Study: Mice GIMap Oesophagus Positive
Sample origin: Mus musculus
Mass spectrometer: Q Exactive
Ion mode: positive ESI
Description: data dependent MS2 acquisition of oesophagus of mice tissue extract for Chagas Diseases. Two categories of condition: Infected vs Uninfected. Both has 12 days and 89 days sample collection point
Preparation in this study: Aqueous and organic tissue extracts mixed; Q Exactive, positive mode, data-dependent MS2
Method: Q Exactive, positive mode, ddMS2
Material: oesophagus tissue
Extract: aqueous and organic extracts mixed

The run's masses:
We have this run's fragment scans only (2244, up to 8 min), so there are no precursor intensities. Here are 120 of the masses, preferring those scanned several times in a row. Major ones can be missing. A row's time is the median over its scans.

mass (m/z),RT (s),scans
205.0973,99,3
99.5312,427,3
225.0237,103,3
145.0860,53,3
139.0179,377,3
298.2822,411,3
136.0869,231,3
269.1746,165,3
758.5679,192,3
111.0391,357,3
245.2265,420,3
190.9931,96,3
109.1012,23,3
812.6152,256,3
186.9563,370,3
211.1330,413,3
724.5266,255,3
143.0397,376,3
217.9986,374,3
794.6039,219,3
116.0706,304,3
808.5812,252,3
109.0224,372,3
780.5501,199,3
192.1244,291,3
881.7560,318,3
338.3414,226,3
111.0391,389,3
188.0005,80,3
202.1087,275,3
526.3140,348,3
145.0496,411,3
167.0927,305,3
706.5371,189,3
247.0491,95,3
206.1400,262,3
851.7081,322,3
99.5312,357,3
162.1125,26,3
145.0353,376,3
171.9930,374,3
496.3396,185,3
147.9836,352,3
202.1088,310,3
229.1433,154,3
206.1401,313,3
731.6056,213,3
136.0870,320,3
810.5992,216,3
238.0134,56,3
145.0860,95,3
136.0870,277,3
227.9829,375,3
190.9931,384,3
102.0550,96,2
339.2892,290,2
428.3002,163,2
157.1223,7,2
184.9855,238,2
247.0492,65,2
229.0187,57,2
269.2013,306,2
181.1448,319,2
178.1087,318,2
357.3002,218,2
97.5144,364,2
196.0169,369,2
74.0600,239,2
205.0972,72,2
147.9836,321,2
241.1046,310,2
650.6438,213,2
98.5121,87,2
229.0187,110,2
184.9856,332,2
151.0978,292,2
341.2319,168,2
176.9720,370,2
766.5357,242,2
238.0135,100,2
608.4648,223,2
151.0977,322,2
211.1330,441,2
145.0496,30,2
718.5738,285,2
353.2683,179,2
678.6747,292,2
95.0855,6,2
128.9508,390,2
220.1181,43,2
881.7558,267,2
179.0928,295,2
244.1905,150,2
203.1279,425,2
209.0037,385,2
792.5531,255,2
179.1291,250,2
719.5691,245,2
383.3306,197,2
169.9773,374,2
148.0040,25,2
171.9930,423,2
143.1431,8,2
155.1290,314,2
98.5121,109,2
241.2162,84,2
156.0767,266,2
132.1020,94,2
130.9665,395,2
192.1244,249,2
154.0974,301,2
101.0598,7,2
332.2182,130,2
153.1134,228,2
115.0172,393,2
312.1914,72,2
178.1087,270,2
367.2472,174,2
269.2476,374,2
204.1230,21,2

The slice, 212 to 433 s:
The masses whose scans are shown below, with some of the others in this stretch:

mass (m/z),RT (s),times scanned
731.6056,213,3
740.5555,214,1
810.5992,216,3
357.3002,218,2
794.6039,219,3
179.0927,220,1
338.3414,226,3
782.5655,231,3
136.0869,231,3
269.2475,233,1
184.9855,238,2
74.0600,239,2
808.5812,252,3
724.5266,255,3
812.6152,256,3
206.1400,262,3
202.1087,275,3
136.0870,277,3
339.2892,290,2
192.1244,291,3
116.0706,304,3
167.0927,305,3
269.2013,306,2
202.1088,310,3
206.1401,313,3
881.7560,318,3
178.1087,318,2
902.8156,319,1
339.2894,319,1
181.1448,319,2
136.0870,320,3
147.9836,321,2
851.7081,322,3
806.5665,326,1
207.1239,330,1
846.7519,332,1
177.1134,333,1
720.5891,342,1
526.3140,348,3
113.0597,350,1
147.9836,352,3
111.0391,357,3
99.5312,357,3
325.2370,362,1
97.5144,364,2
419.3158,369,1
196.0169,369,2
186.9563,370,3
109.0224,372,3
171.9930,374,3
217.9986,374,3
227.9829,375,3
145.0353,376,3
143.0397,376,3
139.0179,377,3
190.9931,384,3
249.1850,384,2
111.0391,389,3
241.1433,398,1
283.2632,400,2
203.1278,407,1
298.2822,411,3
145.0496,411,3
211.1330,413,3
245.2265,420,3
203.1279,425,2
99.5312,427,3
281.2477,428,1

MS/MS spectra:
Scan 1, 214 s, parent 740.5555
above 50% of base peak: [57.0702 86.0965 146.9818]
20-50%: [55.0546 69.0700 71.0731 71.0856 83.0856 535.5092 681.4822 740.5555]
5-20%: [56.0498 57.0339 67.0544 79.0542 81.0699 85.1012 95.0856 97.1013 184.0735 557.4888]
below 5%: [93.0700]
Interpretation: Likely the lipid PC O-32:1 (C40H80NO7P, [M+Na]+). Estimated probability 0.89.
Peak formulas, by exact mass:
- m/z 55.0546 C4H7+
- m/z 56.0498 C3H6N+
- m/z 57.0339 C3H5O+
- m/z 57.0702 C4H9+
- m/z 67.0544 C5H7+
- m/z 69.0700 C5H9+
- m/z 71.0856 C5H11+
- m/z 79.0542 C6H7+
- m/z 81.0699 C6H9+
- m/z 83.0856 C6H11+
- m/z 85.1012 C6H13+
- m/z 86.0965 C5H12N+
- m/z 93.0700 C7H9+
- m/z 95.0856 C7H11+
- m/z 97.1013 C7H13+
- m/z 146.9818 C2H5NaO4P+
- m/z 535.5092 C35H67O3+
- m/z 557.4888 C35H66NaO3+
- m/z 681.4822 C37H71NaO7P+ loss of C3H9N
- m/z 740.5555 C40H80NNaO7P+ precursor

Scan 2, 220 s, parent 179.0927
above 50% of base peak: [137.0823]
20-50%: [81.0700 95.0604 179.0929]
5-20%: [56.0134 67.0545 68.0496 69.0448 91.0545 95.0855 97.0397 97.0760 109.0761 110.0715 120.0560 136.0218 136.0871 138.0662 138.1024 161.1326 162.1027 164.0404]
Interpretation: Likely formula C8H10N4O ([M+H]+, ion C8H11N4O+). Estimated probability 0.82.
Candidates for C8H10N4O [M+H]+, with the chance of each:
- 5-methyl-3-[(5-methylpyrazol-1-yl)methyl]-1,2,4-oxadiazole, Cc1nc(Cn2nccc2C)no1, p=10%
- 5-methyl-3-[(4-methylpyrazol-1-yl)methyl]-1,2,4-oxadiazole, Cc1cnn(Cc2noc(C)n2)c1, p=6%
- not listed, p=84%
Peak formulas, by exact mass:
- m/z 56.0134 C2H2NO+
- m/z 67.0545 C5H7+
- m/z 68.0496 C4H6N+
- m/z 69.0448 C3H5N2+
- m/z 81.0700 C6H9+ loss of C2H2N4O
- m/z 95.0604 C5H7N2+ loss of C3H4N2O
- m/z 97.0397 C4H5N2O+ loss of C4H6N2
- m/z 97.0760 C5H9N2+ loss of C3H2N2O
- m/z 109.0761 C6H9N2+ loss of C2H2N2O
- m/z 110.0715 C5H8N3+ loss of C3H3NO
- m/z 120.0560 C6H6N3+ loss of C2H5NO
- m/z 136.0871 C7H10N3+ loss of HNCO
- m/z 137.0823 C6H9N4+ loss of C2H2O
- m/z 138.0662 C6H8N3O+ loss of C2H3N
- m/z 179.0929 C8H11N4O+ precursor

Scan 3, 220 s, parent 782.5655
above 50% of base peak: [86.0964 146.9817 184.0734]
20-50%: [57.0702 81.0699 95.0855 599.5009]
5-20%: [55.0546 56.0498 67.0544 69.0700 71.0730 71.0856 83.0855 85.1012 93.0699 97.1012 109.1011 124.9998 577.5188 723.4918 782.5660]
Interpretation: Likely formula C42H82NO8P ([M+Na]+, ion C42H82NNaO8P+). Estimated probability 0.73.
Peak formulas, by exact mass:
- m/z 55.0546 C4H7+
- m/z 56.0498 C3H6N+
- m/z 57.0702 C4H9+
- m/z 67.0544 C5H7+
- m/z 69.0700 C5H9+
- m/z 71.0856 C5H11+
- m/z 81.0699 C6H9+
- m/z 83.0855 C6H11+
- m/z 85.1012 C6H13+
- m/z 86.0964 C5H12N+
- m/z 93.0699 C7H9+
- m/z 95.0855 C7H11+
- m/z 97.1012 C7H13+
- m/z 109.1011 C8H13+
- m/z 146.9817 C2H5NaO4P+
- m/z 599.5009 C37H68NaO4+
- m/z 723.4918 C39H73NaO8P+ loss of C3H9N
- m/z 782.5660 C42H82NNaO8P+ precursor

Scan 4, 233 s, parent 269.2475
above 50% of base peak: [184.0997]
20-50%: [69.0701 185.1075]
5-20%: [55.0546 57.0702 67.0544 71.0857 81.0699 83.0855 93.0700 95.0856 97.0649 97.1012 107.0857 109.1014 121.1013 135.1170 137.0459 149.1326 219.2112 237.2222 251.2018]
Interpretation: Composition C17H33O2+; not identified further. Estimated probability 1.00.
Peak formulas, by exact mass:
- m/z 55.0546 C4H7+
- m/z 57.0702 C4H9+
- m/z 67.0544 C5H7+
- m/z 69.0701 C5H9+
- m/z 71.0857 C5H11+
- m/z 81.0699 C6H9+
- m/z 83.0855 C6H11+
- m/z 93.0700 C7H9+
- m/z 95.0856 C7H11+
- m/z 97.0649 C6H9O+
- m/z 97.1012 C7H13+
- m/z 107.0857 C8H11+
- m/z 109.1014 C8H13+
- m/z 121.1013 C9H13+
- m/z 135.1170 C10H15+
- m/z 219.2112 C16H27+
- m/z 237.2222 C16H29O+ loss of CH4O

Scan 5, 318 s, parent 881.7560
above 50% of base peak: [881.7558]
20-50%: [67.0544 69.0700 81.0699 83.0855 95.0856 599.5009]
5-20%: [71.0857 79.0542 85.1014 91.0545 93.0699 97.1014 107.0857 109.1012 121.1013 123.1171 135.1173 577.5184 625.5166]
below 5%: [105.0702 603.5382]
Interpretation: Likely formula C55H102O6 ([M+Na]+, ion C55H102NaO6+). Estimated probability 0.91.
Peak formulas, by exact mass:
- m/z 67.0544 C5H7+
- m/z 69.0700 C5H9+
- m/z 71.0857 C5H11+
- m/z 79.0542 C6H7+
- m/z 81.0699 C6H9+
- m/z 83.0855 C6H11+
- m/z 85.1014 C6H13+
- m/z 91.0545 C7H7+
- m/z 93.0699 C7H9+
- m/z 95.0856 C7H11+
- m/z 97.1014 C7H13+
- m/z 105.0702 C8H9+
- m/z 107.0857 C8H11+
- m/z 109.1012 C8H13+
- m/z 121.1013 C9H13+
- m/z 123.1171 C9H15+
- m/z 135.1173 C10H15+
- m/z 599.5009 C37H68NaO4+
- m/z 625.5166 C39H70NaO4+
- m/z 881.7558 C55H102NaO6+ precursor

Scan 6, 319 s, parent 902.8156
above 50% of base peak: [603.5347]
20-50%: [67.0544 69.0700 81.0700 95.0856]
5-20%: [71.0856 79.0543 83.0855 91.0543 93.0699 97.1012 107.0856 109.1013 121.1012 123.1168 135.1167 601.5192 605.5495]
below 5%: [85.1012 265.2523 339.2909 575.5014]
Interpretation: triacylglycerol; TG 54:3; C57H104O6; [M+NH4]+. Only the total of carbons and double bonds is known.
Peak formulas, by exact mass:
- m/z 67.0544 C5H7+
- m/z 69.0700 C5H9+
- m/z 71.0856 C5H11+
- m/z 79.0543 C6H7+
- m/z 81.0700 C6H9+
- m/z 83.0855 C6H11+
- m/z 91.0543 C7H7+
- m/z 93.0699 C7H9+
- m/z 95.0856 C7H11+
- m/z 97.1012 C7H13+
- m/z 107.0856 C8H11+
- m/z 109.1013 C8H13+
- m/z 121.1012 C9H13+
- m/z 123.1168 C9H15+
- m/z 135.1167 C10H15+
- m/z 601.5192 C39H69O4+
- m/z 603.5347 C39H71O4+
- m/z 605.5495 C39H73O4+

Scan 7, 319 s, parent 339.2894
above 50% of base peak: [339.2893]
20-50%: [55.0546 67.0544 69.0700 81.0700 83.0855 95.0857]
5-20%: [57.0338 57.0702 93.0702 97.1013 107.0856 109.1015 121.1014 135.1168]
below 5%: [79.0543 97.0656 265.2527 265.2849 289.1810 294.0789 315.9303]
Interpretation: Likely formula C21H40O4 ([M+H-H2O]+, ion C21H39O3+). Estimated probability 0.97.
Peak formulas, by exact mass:
- m/z 55.0546 C4H7+
- m/z 57.0338 C3H5O+
- m/z 57.0702 C4H9+
- m/z 67.0544 C5H7+
- m/z 69.0700 C5H9+
- m/z 79.0543 C6H7+
- m/z 81.0700 C6H9+
- m/z 83.0855 C6H11+
- m/z 93.0702 C7H9+
- m/z 95.0857 C7H11+
- m/z 97.0656 C6H9O+
- m/z 97.1013 C7H13+
- m/z 107.0856 C8H11+
- m/z 109.1015 C8H13+
- m/z 121.1014 C9H13+
- m/z 135.1168 C10H15+
- m/z 265.2527 C18H33O+ loss of C3H6O2
- m/z 339.2893 C21H39O3+ precursor

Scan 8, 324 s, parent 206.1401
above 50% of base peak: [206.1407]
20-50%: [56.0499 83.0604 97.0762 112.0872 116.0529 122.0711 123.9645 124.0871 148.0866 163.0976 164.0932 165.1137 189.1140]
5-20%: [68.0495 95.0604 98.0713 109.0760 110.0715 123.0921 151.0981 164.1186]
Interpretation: Ion formula probably C10H16N5+. Estimated probability 0.80.
Peak formulas, by exact mass:
- m/z 56.0499 C3H6N+
- m/z 68.0495 C4H6N+
- m/z 83.0604 C4H7N2+
- m/z 95.0604 C5H7N2+
- m/z 97.0762 C5H9N2+
- m/z 98.0713 C4H8N3+
- m/z 109.0760 C6H9N2+ loss of C4H7N3
- m/z 110.0715 C5H8N3+ loss of C5H8N2
- m/z 112.0872 C5H10N3+ loss of C5H6N2
- m/z 122.0711 C6H8N3+ loss of C4H8N2
- m/z 123.0921 C7H11N2+ loss of C3H5N3
- m/z 124.0871 C6H10N3+ loss of C4H6N2
- m/z 148.0866 C8H10N3+ loss of C2H6N2
- m/z 151.0981 C7H11N4+ loss of C3H5N
- m/z 163.0976 C8H11N4+ loss of C2H5N
- m/z 164.0932 C7H10N5+ loss of C3H6
- m/z 164.1186 C9H14N3+ loss of CH2N2
- m/z 165.1137 C8H13N4+ loss of C2H3N
- m/z 189.1140 C10H13N4+ loss of NH3
- m/z 206.1407 C10H16N5+ precursor

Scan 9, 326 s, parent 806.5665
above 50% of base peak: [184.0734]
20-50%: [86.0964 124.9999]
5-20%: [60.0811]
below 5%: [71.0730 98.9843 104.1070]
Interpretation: phosphatidylcholine; PC 38:6; C46H80NO8P; [M+H]+. Only the total of carbons and double bonds is known.
Peak formulas, by exact mass:
- m/z 60.0811 C3H10N+
- m/z 86.0964 C5H12N+
- m/z 124.9999 C2H6O4P+
- m/z 184.0734 C5H15NO4P+

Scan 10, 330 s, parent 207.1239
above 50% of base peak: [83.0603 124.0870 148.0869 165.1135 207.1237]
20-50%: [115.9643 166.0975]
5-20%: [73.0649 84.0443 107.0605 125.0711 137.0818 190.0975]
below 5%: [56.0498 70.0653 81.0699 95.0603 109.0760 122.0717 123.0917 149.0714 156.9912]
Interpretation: Composition C10H15N4O+; not identified further. Estimated probability 0.95.
Peak formulas, by exact mass:
- m/z 73.0649 C4H9O+
- m/z 83.0603 C4H7N2+
- m/z 84.0443 C4H6NO+
- m/z 107.0605 C6H7N2+
- m/z 124.0870 C6H10N3+ loss of C4H5NO
- m/z 125.0711 C6H9N2O+ loss of C4H6N2
- m/z 137.0818 C6H9N4+ loss of C4H6O
- m/z 148.0869 C8H10N3+ loss of C2H5NO
- m/z 165.1135 C8H13N4+ loss of C2H2O
- m/z 166.0975 C8H12N3O+ loss of C2H3N
- m/z 190.0975 C10H12N3O+ loss of NH3
- m/z 207.1237 C10H15N4O+ precursor

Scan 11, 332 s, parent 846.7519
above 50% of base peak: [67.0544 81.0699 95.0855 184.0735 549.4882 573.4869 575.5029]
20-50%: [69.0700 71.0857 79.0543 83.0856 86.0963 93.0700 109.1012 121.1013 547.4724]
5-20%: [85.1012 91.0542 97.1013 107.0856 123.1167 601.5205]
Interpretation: The ion is best explained as C53H100NO6+.
Peak formulas, by exact mass:
- m/z 67.0544 C5H7+
- m/z 69.0700 C5H9+
- m/z 71.0857 C5H11+
- m/z 79.0543 C6H7+
- m/z 81.0699 C6H9+
- m/z 83.0856 C6H11+
- m/z 85.1012 C6H13+
- m/z 86.0963 C5H12N+
- m/z 91.0542 C7H7+
- m/z 93.0700 C7H9+
- m/z 95.0855 C7H11+
- m/z 97.1013 C7H13+
- m/z 107.0856 C8H11+
- m/z 109.1012 C8H13+
- m/z 121.1013 C9H13+
- m/z 123.1167 C9H15+
- m/z 547.4724 C35H63O4+
- m/z 549.4882 C35H65O4+
- m/z 573.4869 C37H65O4+
- m/z 575.5029 C37H67O4+
- m/z 601.5205 C39H69O4+

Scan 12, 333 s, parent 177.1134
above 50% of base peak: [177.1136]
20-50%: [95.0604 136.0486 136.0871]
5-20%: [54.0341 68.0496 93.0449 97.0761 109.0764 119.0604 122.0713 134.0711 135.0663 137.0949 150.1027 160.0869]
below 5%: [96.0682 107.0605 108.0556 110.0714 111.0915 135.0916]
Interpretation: Composition C9H13N4+; not identified further. Estimated probability 1.00.
Peak formulas, by exact mass:
- m/z 54.0341 C3H4N+
- m/z 68.0496 C4H6N+
- m/z 93.0449 C5H5N2+ loss of C4H8N2
- m/z 95.0604 C5H7N2+ loss of C4H6N2
- m/z 97.0761 C5H9N2+ loss of C4H4N2
- m/z 107.0605 C6H7N2+ loss of C3H6N2
- m/z 108.0556 C5H6N3+ loss of C4H7N
- m/z 109.0764 C6H9N2+ loss of C3H4N2
- m/z 110.0714 C5H8N3+ loss of C4H5N
- m/z 111.0915 C6H11N2+ loss of C3H2N2
- m/z 119.0604 C7H7N2+ loss of C2H6N2
- m/z 122.0713 C6H8N3+ loss of C3H5N
- m/z 134.0711 C7H8N3+ loss of C2H5N
- m/z 135.0663 C6H7N4+ loss of C3H6
- m/z 135.0916 C8H11N2+ loss of CH2N2
- m/z 136.0871 C7H10N3+ loss of C2H3N
- m/z 137.0949 C7H11N3+•
- m/z 150.1027 C8H12N3+ loss of HCN
- m/z 160.0869 C9H10N3+ loss of NH3
- m/z 177.1136 C9H13N4+ precursor

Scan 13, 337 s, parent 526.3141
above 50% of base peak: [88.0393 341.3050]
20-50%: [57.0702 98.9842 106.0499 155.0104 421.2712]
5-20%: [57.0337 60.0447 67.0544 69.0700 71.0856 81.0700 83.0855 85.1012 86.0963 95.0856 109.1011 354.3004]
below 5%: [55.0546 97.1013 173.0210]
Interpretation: Lipid LPS 18:0 (C24H48NO9P, [M+H]+); chains and positions are not fixed. Estimated probability 0.95.
Peak formulas, by exact mass:
- m/z 55.0546 C4H7+
- m/z 57.0337 C3H5O+
- m/z 57.0702 C4H9+
- m/z 60.0447 C2H6NO+
- m/z 67.0544 C5H7+
- m/z 69.0700 C5H9+
- m/z 71.0856 C5H11+
- m/z 81.0700 C6H9+
- m/z 83.0855 C6H11+
- m/z 85.1012 C6H13+
- m/z 86.0963 C5H12N+
- m/z 88.0393 C3H6NO2+
- m/z 95.0856 C7H11+
- m/z 97.1013 C7H13+
- m/z 98.9842 H4O4P+
- m/z 106.0499 C3H8NO3+
- m/z 109.1011 C8H13+
- m/z 155.0104 C3H8O5P+
- m/z 173.0210 C3H10O6P+
- m/z 341.3050 C21H41O3+
- m/z 354.3004 C21H40NO3+
- m/z 421.2712 C21H42O6P+

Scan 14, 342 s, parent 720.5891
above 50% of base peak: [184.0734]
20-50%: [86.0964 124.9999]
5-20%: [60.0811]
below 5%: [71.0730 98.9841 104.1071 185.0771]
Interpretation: Level 3: PC O-32:0 | C40H82NO7P | [M+H]+. Sum composition; the individual chains are not resolved.
Peak formulas, by exact mass:
- m/z 60.0811 C3H10N+
- m/z 86.0964 C5H12N+
- m/z 124.9999 C2H6O4P+
- m/z 184.0734 C5H15NO4P+

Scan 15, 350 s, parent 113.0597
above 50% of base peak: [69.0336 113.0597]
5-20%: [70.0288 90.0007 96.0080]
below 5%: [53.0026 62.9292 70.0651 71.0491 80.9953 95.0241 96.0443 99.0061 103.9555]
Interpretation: Composition C6H9O2+; not identified further. Estimated probability 0.99.
Candidates for C6H10O3 [M+H-H2O]+, with the chance of each:
- (Hydroxyethyl)methacrylate, C=C(C)C(=O)OCCO, p=37%
- not listed, p=63%
Peak formulas, by exact mass:
- m/z 53.0026 C3HO+ loss of C3H8O
- m/z 69.0336 C4H5O+ loss of C2H4O
- m/z 113.0597 C6H9O2+ precursor

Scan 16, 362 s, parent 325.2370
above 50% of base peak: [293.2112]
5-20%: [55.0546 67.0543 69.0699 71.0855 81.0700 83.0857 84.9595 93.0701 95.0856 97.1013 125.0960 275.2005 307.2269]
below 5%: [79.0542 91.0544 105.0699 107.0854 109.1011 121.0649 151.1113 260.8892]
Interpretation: Composition C19H33O4+; not identified further. Estimated probability 1.00.
Peak formulas, by exact mass:
- m/z 55.0546 C4H7+
- m/z 67.0543 C5H7+
- m/z 69.0699 C5H9+
- m/z 71.0855 C5H11+
- m/z 79.0542 C6H7+
- m/z 81.0700 C6H9+
- m/z 83.0857 C6H11+
- m/z 91.0544 C7H7+
- m/z 93.0701 C7H9+
- m/z 95.0856 C7H11+
- m/z 97.1013 C7H13+
- m/z 109.1011 C8H13+
- m/z 125.0960 C8H13O+
- m/z 151.1113 C10H15O+
- m/z 275.2005 C18H27O2+
- m/z 293.2112 C18H29O3+ loss of CH4O
- m/z 307.2269 C19H31O3+ loss of H2O

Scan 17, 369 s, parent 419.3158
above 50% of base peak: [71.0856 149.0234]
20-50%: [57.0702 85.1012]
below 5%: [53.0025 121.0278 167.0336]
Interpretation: Formula C26H42O4 ([M+H]+), rings plus double bonds: 6. No structure assigned.
Peak formulas, by exact mass:
- m/z 57.0702 C4H9+
- m/z 71.0856 C5H11+
- m/z 85.1012 C6H13+
- m/z 149.0234 C8H5O3+

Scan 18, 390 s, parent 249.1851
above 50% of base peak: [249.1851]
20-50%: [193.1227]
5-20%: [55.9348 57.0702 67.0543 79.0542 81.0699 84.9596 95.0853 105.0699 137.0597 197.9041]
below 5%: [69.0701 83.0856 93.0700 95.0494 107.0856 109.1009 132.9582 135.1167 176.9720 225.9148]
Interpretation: Likely formula C16H24O2 ([M+H]+, ion C16H25O2+). Estimated probability 0.91.
Candidates for C16H24O2 [M+H]+, with the chance of each:
- 3',5'-Bis(tert-butyl)-4'-hydroxyacetophenone, CC(=O)c1cc(C(C)(C)C)c(O)c(C(C)(C)C)c1, p=40%
- 1-(3,5-ditert-butyl-2-hydroxyphenyl)ethanone, CC(=O)c1cc(C(C)(C)C)cc(C(C)(C)C)c1O, p=3%
- not listed, p=57%
Peak formulas, by exact mass:
- m/z 57.0702 C4H9+
- m/z 67.0543 C5H7+
- m/z 69.0701 C5H9+
- m/z 79.0542 C6H7+
- m/z 81.0699 C6H9+
- m/z 83.0856 C6H11+
- m/z 93.0700 C7H9+
- m/z 95.0494 C6H7O+
- m/z 95.0853 C7H11+
- m/z 105.0699 C8H9+
- m/z 107.0856 C8H11+
- m/z 109.1009 C8H13+
- m/z 135.1167 C10H15+
- m/z 137.0597 C8H9O2+
- m/z 193.1227 C12H17O2+ loss of C4H8
- m/z 249.1851 C16H25O2+ precursor

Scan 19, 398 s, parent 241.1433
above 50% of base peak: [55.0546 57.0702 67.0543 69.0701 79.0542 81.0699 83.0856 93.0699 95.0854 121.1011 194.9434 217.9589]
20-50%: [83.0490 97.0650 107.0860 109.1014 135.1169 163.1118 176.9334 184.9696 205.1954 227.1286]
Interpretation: Composition C13H21O4+; not identified further. Estimated probability 0.97.
Peak formulas, by exact mass:
- m/z 55.0546 C4H7+
- m/z 57.0702 C4H9+
- m/z 67.0543 C5H7+
- m/z 69.0701 C5H9+
- m/z 79.0542 C6H7+
- m/z 81.0699 C6H9+
- m/z 83.0490 C5H7O+
- m/z 83.0856 C6H11+
- m/z 93.0699 C7H9+
- m/z 95.0854 C7H11+
- m/z 97.0650 C6H9O+
- m/z 107.0860 C8H11+
- m/z 109.1014 C8H13+
- m/z 121.1011 C9H13+
- m/z 135.1169 C10H15+
- m/z 163.1118 C11H15O+ loss of C2H6O3
- m/z 227.1286 C12H19O4+ loss of CH2

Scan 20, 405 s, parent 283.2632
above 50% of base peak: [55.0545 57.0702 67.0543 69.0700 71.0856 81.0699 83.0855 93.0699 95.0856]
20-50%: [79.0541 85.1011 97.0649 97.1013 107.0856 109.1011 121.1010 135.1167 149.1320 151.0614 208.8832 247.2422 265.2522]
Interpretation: Lipid FA 18:1 (C18H34O2, [M+H]+), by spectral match.
Peak formulas, by exact mass:
- m/z 55.0545 C4H7+
- m/z 57.0702 C4H9+
- m/z 67.0543 C5H7+
- m/z 69.0700 C5H9+
- m/z 71.0856 C5H11+
- m/z 79.0541 C6H7+
- m/z 81.0699 C6H9+
- m/z 83.0855 C6H11+
- m/z 85.1011 C6H13+
- m/z 93.0699 C7H9+
- m/z 95.0856 C7H11+
- m/z 97.0649 C6H9O+
- m/z 97.1013 C7H13+
- m/z 107.0856 C8H11+
- m/z 109.1011 C8H13+
- m/z 121.1010 C9H13+
- m/z 135.1167 C10H15+
- m/z 149.1320 C11H17+
- m/z 247.2422 C18H31+ loss of 2 H2O
- m/z 265.2522 C18H33O+ loss of H2O

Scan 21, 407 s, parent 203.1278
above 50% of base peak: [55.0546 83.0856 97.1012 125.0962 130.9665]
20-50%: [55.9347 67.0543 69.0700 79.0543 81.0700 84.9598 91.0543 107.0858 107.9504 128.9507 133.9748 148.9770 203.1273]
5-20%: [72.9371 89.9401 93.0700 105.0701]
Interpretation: Likely formula C10H18O4 ([M+H]+, ion C10H19O4+). Estimated probability 0.96.
Candidates for C10H18O4 [M+H]+, with the chance of each:
- COC(=O)CCCCCCCC(=O)O, p=39%
- Sebacic acid, O=C(O)CCCCCCCCC(=O)O, p=21%
- not listed, p=40%
Peak formulas, by exact mass:
- m/z 55.0546 C4H7+
- m/z 67.0543 C5H7+
- m/z 69.0700 C5H9+
- m/z 79.0543 C6H7+
- m/z 81.0700 C6H9+
- m/z 83.0856 C6H11+
- m/z 91.0543 C7H7+
- m/z 93.0700 C7H9+
- m/z 97.1012 C7H13+
- m/z 105.0701 C8H9+
- m/z 107.0858 C8H11+
- m/z 125.0962 C8H13O+ loss of C2H6O3
- m/z 203.1273 C10H19O4+ precursor

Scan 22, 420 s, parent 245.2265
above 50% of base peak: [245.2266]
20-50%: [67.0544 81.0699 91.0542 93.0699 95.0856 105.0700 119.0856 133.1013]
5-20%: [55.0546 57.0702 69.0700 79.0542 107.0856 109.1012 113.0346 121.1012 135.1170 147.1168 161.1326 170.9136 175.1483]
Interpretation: Composition C18H29+; not identified further. Estimated probability 1.00.
Peak formulas, by exact mass:
- m/z 55.0546 C4H7+
- m/z 57.0702 C4H9+
- m/z 67.0544 C5H7+
- m/z 69.0700 C5H9+
- m/z 79.0542 C6H7+
- m/z 81.0699 C6H9+
- m/z 91.0542 C7H7+
- m/z 93.0699 C7H9+
- m/z 95.0856 C7H11+
- m/z 105.0700 C8H9+
- m/z 107.0856 C8H11+
- m/z 109.1012 C8H13+
- m/z 119.0856 C9H11+
- m/z 121.1012 C9H13+
- m/z 133.1013 C10H13+
- m/z 135.1170 C10H15+
- m/z 147.1168 C11H15+ loss of C7H14
- m/z 161.1326 C12H17+ loss of C6H12
- m/z 175.1483 C13H19+ loss of C5H10
- m/z 245.2266 C18H29+ precursor

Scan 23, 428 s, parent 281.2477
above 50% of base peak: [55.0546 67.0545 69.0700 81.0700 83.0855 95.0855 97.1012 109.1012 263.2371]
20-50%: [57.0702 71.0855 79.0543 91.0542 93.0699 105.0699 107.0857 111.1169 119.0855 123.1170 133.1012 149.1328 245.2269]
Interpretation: [M+H]+ of FA 18:2, C18H32O2; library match, given at the level the spectrum supports. Double-bond position and branching are not determined.
Peak formulas, by exact mass:
- m/z 55.0546 C4H7+
- m/z 57.0702 C4H9+
- m/z 67.0545 C5H7+
- m/z 69.0700 C5H9+
- m/z 71.0855 C5H11+
- m/z 79.0543 C6H7+
- m/z 81.0700 C6H9+
- m/z 83.0855 C6H11+
- m/z 91.0542 C7H7+
- m/z 93.0699 C7H9+
- m/z 95.0855 C7H11+
- m/z 97.1012 C7H13+
- m/z 105.0699 C8H9+
- m/z 107.0857 C8H11+
- m/z 109.1012 C8H13+
- m/z 111.1169 C8H15+
- m/z 119.0855 C9H11+
- m/z 123.1170 C9H15+
- m/z 133.1012 C10H13+
- m/z 149.1328 C11H17+
- m/z 245.2269 C18H29+ loss of 2 H2O
- m/z 263.2371 C18H31O+ loss of H2O

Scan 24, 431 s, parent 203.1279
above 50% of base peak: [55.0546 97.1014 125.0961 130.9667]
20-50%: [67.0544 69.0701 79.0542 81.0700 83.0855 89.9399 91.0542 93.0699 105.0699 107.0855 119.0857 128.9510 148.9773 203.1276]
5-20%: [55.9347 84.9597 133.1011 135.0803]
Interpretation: Likely formula C10H18O4 ([M+H]+, ion C10H19O4+). Estimated probability 0.96.
Candidates for C10H18O4 [M+H]+, with the chance of each:
- COC(=O)CCCCCCCC(=O)O, p=39%
- Sebacic acid, O=C(O)CCCCCCCCC(=O)O, p=21%
- not listed, p=40%
Peak formulas, by exact mass:
- m/z 55.0546 C4H7+
- m/z 67.0544 C5H7+
- m/z 69.0701 C5H9+
- m/z 79.0542 C6H7+
- m/z 81.0700 C6H9+
- m/z 83.0855 C6H11+
- m/z 91.0542 C7H7+
- m/z 93.0699 C7H9+
- m/z 97.1014 C7H13+
- m/z 105.0699 C8H9+
- m/z 107.0855 C8H11+
- m/z 119.0857 C9H11+
- m/z 125.0961 C8H13O+ loss of C2H6O3
- m/z 135.0803 C9H11O+
- m/z 203.1276 C10H19O4+ precursor

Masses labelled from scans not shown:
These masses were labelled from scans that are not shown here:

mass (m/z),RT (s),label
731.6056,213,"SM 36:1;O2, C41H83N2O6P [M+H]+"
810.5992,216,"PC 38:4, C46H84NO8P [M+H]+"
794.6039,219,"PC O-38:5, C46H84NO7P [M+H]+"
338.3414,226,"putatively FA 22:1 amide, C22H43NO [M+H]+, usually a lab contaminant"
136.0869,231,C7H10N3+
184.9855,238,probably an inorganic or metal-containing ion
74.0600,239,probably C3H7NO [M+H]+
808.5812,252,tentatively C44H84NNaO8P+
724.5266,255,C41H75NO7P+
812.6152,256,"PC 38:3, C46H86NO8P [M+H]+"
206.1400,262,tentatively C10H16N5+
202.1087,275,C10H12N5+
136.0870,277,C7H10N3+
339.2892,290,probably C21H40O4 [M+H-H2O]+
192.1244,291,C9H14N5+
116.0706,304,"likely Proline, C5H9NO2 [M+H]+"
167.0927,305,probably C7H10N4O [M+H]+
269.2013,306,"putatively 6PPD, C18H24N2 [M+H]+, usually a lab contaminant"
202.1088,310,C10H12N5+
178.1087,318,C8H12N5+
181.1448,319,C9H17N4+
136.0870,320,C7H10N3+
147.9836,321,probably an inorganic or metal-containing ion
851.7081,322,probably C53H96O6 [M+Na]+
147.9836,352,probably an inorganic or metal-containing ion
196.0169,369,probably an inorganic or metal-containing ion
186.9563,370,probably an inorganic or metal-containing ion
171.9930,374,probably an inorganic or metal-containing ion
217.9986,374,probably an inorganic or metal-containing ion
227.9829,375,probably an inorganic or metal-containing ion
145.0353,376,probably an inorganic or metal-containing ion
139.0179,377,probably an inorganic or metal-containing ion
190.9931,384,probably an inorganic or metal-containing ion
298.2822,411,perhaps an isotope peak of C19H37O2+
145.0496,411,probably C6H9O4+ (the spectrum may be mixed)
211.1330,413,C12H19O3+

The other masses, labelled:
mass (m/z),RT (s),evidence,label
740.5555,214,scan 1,"likely PC O-32:1, C40H80NO7P [M+Na]+"
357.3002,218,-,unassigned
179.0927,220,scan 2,probably C8H10N4O [M+H]+
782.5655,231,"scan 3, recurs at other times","probably C42H82NO8P [M+Na]+ (perhaps background, or a peak's tail)"
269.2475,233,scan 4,C17H33O2+
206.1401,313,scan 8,tentatively C10H16N5+
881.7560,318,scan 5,probably C55H102O6 [M+Na]+
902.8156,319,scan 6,"TG 54:3, C57H104O6 [M+NH4]+"
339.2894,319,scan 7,probably C21H40O4 [M+H-H2O]+
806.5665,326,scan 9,"PC 38:6, C46H80NO8P [M+H]+"
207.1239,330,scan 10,C10H15N4O+
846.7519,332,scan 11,C53H100NO6+
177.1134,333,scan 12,C9H13N4+
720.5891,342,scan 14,"PC O-32:0, C40H82NO7P [M+H]+"
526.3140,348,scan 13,"LPS 18:0, C24H48NO9P [M+H]+"
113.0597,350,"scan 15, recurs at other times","C6H9O2+ (perhaps background, or a peak's tail)"
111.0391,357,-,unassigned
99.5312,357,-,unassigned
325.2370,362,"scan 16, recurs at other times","C19H33O4+ (perhaps background, or a peak's tail)"
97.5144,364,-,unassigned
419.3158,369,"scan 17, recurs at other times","probably C26H42O4 [M+H]+ (perhaps background, or a peak's tail)"
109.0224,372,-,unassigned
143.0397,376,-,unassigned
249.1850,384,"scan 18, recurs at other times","probably C16H24O2 [M+H]+ (perhaps background, or a peak's tail)"
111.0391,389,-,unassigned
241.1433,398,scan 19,C13H21O4+
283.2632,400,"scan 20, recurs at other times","putatively FA 18:1, C18H34O2 [M+H]+ (perhaps background, or a peak's tail)"
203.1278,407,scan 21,probably C10H18O4 [M+H]+
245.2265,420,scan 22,C18H29+
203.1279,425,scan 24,probably C10H18O4 [M+H]+
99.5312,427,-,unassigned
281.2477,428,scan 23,"putatively FA 18:2, C18H32O2 [M+H]+"